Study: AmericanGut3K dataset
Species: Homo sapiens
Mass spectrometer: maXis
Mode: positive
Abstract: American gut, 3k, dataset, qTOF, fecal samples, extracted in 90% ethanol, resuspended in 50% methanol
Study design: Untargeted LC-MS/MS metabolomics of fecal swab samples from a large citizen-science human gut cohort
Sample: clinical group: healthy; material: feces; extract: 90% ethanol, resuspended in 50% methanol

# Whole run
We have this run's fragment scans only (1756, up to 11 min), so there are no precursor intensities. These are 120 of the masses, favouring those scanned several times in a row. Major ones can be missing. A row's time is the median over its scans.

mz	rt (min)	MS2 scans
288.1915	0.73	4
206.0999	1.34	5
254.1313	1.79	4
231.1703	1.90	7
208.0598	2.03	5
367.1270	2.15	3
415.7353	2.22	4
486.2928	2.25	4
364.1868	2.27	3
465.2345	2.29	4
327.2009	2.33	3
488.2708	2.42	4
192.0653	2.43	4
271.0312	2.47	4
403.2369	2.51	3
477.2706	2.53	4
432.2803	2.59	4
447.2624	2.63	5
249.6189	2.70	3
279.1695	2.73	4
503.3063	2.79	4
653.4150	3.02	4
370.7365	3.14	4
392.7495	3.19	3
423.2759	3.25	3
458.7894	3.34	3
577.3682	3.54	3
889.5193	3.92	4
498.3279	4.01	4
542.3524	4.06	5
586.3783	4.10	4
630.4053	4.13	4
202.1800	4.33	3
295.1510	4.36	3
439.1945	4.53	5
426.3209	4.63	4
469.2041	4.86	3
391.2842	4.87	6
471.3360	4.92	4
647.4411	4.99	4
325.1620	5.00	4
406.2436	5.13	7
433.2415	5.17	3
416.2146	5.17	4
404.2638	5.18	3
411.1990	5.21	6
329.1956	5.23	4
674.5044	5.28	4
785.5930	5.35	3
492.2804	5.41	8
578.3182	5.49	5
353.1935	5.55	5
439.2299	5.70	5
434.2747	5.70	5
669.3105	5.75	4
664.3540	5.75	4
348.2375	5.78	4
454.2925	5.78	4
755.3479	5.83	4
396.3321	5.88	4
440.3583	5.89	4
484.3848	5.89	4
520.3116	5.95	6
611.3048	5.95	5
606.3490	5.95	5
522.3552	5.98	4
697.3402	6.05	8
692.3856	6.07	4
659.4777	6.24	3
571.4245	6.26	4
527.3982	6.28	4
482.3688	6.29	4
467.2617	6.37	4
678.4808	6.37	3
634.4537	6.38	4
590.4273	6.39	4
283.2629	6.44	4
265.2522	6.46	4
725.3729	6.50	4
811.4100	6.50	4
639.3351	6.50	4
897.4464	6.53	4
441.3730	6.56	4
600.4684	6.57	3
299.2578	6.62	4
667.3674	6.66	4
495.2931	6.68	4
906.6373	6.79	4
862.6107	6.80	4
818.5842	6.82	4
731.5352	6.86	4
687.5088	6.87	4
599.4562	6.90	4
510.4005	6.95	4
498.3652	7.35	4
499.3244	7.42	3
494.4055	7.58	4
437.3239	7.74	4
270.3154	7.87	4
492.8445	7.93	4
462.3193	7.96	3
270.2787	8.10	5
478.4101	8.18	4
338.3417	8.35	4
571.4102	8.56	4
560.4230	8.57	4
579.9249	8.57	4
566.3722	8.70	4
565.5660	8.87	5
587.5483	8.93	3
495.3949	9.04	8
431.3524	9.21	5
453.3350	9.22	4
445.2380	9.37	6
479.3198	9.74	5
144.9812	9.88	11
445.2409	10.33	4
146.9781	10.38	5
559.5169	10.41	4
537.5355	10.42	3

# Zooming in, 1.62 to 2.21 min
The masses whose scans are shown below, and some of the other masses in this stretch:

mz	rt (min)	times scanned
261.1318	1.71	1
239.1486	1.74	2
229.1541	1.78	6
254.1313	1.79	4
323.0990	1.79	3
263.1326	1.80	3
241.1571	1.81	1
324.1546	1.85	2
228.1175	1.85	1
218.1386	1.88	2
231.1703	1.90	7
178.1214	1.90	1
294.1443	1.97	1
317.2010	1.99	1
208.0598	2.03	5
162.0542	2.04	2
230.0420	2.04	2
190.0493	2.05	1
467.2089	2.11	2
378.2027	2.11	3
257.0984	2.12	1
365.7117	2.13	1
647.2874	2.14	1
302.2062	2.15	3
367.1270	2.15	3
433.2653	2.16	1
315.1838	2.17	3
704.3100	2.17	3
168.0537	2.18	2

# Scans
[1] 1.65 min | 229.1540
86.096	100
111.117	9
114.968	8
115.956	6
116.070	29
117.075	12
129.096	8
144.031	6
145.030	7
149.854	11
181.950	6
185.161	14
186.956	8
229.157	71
Low-mass fragments fit 116.070 C5H10NO2+, 111.117 C8H15+, 86.096 C5H12N+. Commonly read as 86.096 (leucine or isoleucine immonium), though other structures fit. Candidate ion formulas, none certain: C11H21N2O3+, score 0.14. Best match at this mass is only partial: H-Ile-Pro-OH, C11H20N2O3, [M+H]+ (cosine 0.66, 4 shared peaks).

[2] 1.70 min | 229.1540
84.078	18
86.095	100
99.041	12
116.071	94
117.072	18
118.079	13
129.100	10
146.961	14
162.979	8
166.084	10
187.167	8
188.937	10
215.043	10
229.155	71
Ion formula C11H21N2O3+; adduct and structure open. This scan alone may not settle the call.

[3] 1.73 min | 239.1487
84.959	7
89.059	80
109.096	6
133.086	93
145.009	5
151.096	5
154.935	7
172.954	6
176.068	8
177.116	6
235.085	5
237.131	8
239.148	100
Likely pentaethylene glycol, OCCOCCOCCOCCOCCO (C10H22O6, [M+H]+). Class: Organooxygen compounds.
Possible structures for C10H22O6 [M+H]+ (probability):
pentaethylene glycol, OCCOCCOCCOCCOCCO (0.73)
something else (0.27)
Peak formulas, by exact mass:
239.148 precursor
151.096 C6H15O4+ from *OCCOCCOCCO
133.086 C6H13O3+ from *CCOCCOCCO
89.059 C4H9O2+ from *CCOCCO

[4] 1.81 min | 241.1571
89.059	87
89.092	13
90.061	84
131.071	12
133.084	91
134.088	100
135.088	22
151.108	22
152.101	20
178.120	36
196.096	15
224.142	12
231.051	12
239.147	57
Low-mass fragments fit 131.071 C6H11O3+.

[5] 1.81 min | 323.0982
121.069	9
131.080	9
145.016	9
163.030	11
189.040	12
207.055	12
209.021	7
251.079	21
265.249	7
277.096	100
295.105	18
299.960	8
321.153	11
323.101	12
Ion formula probably C11H20N2O7P+. This scan alone may not settle the call.

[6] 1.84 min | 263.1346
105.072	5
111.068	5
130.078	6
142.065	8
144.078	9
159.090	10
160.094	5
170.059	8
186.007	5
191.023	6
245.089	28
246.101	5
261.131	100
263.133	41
Ion formula probably C12H20N2NaO3+. Another ion of the same compound would help confirm this.

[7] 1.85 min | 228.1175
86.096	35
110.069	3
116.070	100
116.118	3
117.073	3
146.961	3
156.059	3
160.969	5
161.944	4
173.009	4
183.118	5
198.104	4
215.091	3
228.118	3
Low-mass fragments fit 86.096 C5H12N+. Commonly read as 86.096 (leucine or isoleucine immonium), though other structures fit.

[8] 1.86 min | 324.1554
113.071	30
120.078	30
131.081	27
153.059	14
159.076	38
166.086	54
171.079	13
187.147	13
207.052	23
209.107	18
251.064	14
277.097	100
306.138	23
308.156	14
Ion formula C15H22N3O5+; adduct and structure open. This scan alone may not settle the call.

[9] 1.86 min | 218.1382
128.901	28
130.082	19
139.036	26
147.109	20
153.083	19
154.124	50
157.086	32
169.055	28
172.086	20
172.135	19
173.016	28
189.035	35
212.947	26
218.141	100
Ion formula C10H20NO4+; adduct and structure open.

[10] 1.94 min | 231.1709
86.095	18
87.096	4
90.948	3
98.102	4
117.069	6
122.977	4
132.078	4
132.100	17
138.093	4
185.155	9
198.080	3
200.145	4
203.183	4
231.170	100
Ion formula C11H23N2O3+; adduct and structure open. This scan alone may not settle the call.

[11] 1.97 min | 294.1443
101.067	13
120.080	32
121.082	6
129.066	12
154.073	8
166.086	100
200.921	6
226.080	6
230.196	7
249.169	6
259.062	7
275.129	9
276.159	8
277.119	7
C14H20N3O4+; most likely C14H19N3O4 as [M+H]+. No structure assigned. Class: Carboxylic acids and derivatives.
Possible structures for C14H19N3O4 [M+H]+ (probability):
Gln-Phe, NC(=O)CCC(N)C(=O)NC(Cc1ccccc1)C(=O)O (0.09)
Ala-Gly-Phe, CC(N)C(=O)NCC(=O)NC(Cc1ccccc1)C(=O)O (0.06)
something else (0.85)
Peak formulas, by exact mass:
277.119 C14H17N2O4+ (NH3 lost)
226.080 C9H12N3O4+ (C5H8 lost)
166.086 C9H12NO2+
129.066 C5H9N2O2+
120.080 C8H10N+

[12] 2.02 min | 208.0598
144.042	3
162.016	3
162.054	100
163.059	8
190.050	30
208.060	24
C10H10NO4+; most likely C10H9NO4 as [M+H]+. No structure assigned.
Possible structures for C10H9NO4 [M+H]+ (probability):
2-(6-hydroxy-2-oxo-1,3-dihydroindol-3-yl)acetic acid, O=C(O)CC1C(=O)Nc2cc(O)ccc21 (0.08)
2-(7-hydroxy-2-oxo-1,3-dihydroindol-3-yl)acetic acid, O=C(O)CC1C(=O)Nc2c(O)cccc21 (0.07)
2-(5-hydroxy-2-oxo-1,3-dihydroindol-3-yl)acetic acid, O=C(O)CC1C(=O)Nc2ccc(O)cc21 (in silico) (0.05)
something else (0.80)
Peak formulas, by exact mass:
208.060 precursor
190.050 C10H8NO3+ (H2O lost)
162.054 C9H8NO2+ (CH2O2 lost)

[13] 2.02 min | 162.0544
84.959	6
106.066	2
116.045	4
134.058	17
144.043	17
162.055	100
Ion formula probably C9H8NO2+. This scan alone may not settle the call.

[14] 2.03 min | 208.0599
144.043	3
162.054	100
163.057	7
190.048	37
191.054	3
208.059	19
C10H10NO4+; most likely C10H9NO4 as [M+H]+. No structure assigned.
Possible structures for C10H9NO4 [M+H]+ (probability):
2-(6-hydroxy-2-oxo-1,3-dihydroindol-3-yl)acetic acid, O=C(O)CC1C(=O)Nc2cc(O)ccc21 (0.08)
2-(7-hydroxy-2-oxo-1,3-dihydroindol-3-yl)acetic acid, O=C(O)CC1C(=O)Nc2c(O)cccc21 (0.07)
2-(5-hydroxy-2-oxo-1,3-dihydroindol-3-yl)acetic acid, O=C(O)CC1C(=O)Nc2ccc(O)cc21 (in silico) (0.05)
something else (0.80)
Peak formulas, by exact mass:
208.059 precursor
190.048 C10H8NO3+ (H2O lost)
162.054 C9H8NO2+ (CH2O2 lost)

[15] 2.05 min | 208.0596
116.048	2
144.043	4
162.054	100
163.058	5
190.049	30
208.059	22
C10H10NO4+; most likely C10H9NO4 as [M+H]+. No structure assigned.
Possible structures for C10H9NO4 [M+H]+ (probability):
2-(6-hydroxy-2-oxo-1,3-dihydroindol-3-yl)acetic acid, O=C(O)CC1C(=O)Nc2cc(O)ccc21 (0.08)
2-(7-hydroxy-2-oxo-1,3-dihydroindol-3-yl)acetic acid, O=C(O)CC1C(=O)Nc2c(O)cccc21 (0.07)
2-(5-hydroxy-2-oxo-1,3-dihydroindol-3-yl)acetic acid, O=C(O)CC1C(=O)Nc2ccc(O)cc21 (in silico) (0.05)
something else (0.80)
Peak formulas, by exact mass:
208.059 precursor
190.049 C10H8NO3+ (H2O lost)
162.054 C9H8NO2+ (CH2O2 lost)

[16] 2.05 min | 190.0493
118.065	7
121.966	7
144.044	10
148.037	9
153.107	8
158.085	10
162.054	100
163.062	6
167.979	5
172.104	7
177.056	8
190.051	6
Appears at about the same time as scan 12, and together they fit one molecule, C10H9NO4, as [M+H]+ there and [M+H-H2O]+ here. So this ion is probably C10H8NO3+.
Possible structures for C10H7NO3 [M+H]+ (probability):
Kynurenic acid, O=C(O)c1cc(=O)c2ccccc2[nH]1 (0.12)
something else (0.88)
Peak formulas, by exact mass:
190.051 precursor
162.054 C9H8NO2+ (CO lost)
144.044 C9H6NO+ (CH2O2 lost)
118.065 C8H8N+ (C2O3 lost)

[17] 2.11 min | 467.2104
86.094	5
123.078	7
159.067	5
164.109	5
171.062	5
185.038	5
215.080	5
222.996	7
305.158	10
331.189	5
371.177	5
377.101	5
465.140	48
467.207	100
Ion formula probably C18H36NaO12+. Another ion of the same compound would help confirm this.

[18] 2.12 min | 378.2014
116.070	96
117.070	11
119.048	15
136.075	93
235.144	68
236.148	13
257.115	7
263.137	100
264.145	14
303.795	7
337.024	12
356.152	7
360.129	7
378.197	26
Likely Tyr-Val-Pro, CC(C)C(NC(=O)C(N)Cc1ccc(O)cc1)C(=O)N1CCCC1C(=O)O or a close isomer (C19H27N3O5, [M+H]+).
Peak formulas, by exact mass:
378.197 precursor
264.145 C14H20N2O3+•
263.137 C14H19N2O3+
235.144 C13H19N2O2+
136.075 C8H10NO+
119.048 C8H7O+
117.070 C9H9+
116.070 C5H10NO2+

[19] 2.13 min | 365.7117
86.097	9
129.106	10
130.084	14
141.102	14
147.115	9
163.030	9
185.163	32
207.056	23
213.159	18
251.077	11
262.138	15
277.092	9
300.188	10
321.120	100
Low-mass fragments fit 141.102 C7H13N2O+.

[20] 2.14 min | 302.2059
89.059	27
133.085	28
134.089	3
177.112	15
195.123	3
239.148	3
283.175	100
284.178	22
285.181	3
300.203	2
Probably not a sample metabolite as such: magnesium adduct ion, MgC16H31O2Na+.

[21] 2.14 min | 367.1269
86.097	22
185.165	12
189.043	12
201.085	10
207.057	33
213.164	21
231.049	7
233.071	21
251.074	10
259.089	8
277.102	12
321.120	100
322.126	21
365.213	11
Ion formula probably C20H19N2O5+. This scan alone may not settle the call.

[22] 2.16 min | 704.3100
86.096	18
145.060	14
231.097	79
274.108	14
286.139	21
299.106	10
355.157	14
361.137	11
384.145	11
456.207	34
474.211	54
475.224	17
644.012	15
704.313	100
Low-mass fragments fit 145.060 C5H9N2O3+, 86.096 C5H12N+. Commonly read as 86.096 (leucine or isoleucine immonium), though other structures fit.

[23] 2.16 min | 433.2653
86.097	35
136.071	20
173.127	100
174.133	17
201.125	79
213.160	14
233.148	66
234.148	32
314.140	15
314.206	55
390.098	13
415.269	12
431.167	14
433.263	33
Ion formula probably C19H37N4O7+.
Peak formulas, by exact mass:
433.263 precursor
314.206 C15H28N3O4+
234.148 C14H20NO2+
233.148 C10H21N2O4+
213.160 C11H21N2O2+
201.125 C12H15N3+•
173.127 C8H17N2O2+
136.071 C3H10N3O3+
86.097 C5H12N+

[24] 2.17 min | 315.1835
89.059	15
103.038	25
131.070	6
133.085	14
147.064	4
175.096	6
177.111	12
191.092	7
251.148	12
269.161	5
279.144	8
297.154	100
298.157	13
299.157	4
Probably not a sample metabolite as such: magnesium adduct ion, MgC15H31O3S+.

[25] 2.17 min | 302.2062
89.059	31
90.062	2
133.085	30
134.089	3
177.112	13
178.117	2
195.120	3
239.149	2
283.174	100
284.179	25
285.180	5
Probably not a sample metabolite as such: magnesium adduct ion, MgC16H31O2Na+.

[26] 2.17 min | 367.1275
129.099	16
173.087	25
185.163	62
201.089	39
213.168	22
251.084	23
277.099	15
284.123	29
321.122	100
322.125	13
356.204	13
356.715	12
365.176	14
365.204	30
Ion formula probably C20H19N2O5+. This scan alone may not settle the call. Some main peaks are unassigned, so the spectrum may be mixed.

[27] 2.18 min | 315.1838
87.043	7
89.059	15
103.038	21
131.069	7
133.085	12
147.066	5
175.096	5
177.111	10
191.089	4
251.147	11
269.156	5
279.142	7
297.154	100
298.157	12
Probably not a sample metabolite as such: magnesium adduct ion, MgC15H31O3S+.

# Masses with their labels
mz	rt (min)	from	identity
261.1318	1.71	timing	probably [M+Na]+ of the molecule that gives 239.1486 (likely pentaethylene glycol), usually a lab contaminant
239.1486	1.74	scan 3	likely pentaethylene glycol, C10H22O6 [M+H]+, usually a lab contaminant
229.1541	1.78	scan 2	probably C11H21N2O3+
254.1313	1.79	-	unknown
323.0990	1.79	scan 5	tentatively C11H20N2O7P+
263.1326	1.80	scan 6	tentatively C12H20N2NaO3+
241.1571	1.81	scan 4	unknown
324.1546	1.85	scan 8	probably C15H22N3O5+
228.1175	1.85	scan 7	unknown
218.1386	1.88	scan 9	probably C10H20NO4+
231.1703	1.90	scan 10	probably C11H23N2O3+
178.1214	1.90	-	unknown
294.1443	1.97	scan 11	probably C14H19N3O4 [M+H]+
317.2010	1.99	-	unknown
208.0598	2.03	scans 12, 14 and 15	probably C10H9NO4 [M+H]+
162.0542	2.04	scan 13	tentatively C9H8NO2+
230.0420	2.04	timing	probably [M+Na]+ of the molecule that gives 208.0598 (C10H9NO4)
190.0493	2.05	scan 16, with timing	probably [M+H-H2O]+ of the molecule that gives 208.0598 (C10H9NO4)
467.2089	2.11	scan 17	tentatively C18H36NaO12+
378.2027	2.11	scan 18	likely Tyr-Val-Pro or an isomer, C19H27N3O5 [M+H]+
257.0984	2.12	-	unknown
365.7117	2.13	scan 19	unknown
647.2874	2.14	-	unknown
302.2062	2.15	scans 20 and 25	probably a magnesium adduct ion
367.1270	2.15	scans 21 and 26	tentatively C20H19N2O5+
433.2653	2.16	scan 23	tentatively C19H37N4O7+
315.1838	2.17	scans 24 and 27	probably a magnesium adduct ion
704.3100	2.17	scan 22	unknown
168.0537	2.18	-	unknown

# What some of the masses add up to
- At 1.74 min, 2 masses probably come from one molecule, likely pentaethylene glycol (C10H22O6), usually a lab contaminant: 239.1486 [M+H]+ and 261.1318 [M+Na]+.
- At 2.03 min, 3 masses probably come from one molecule, C10H9NO4: 208.0598 [M+H]+, 230.0420 [M+Na]+ and 190.0493 [M+H-H2O]+.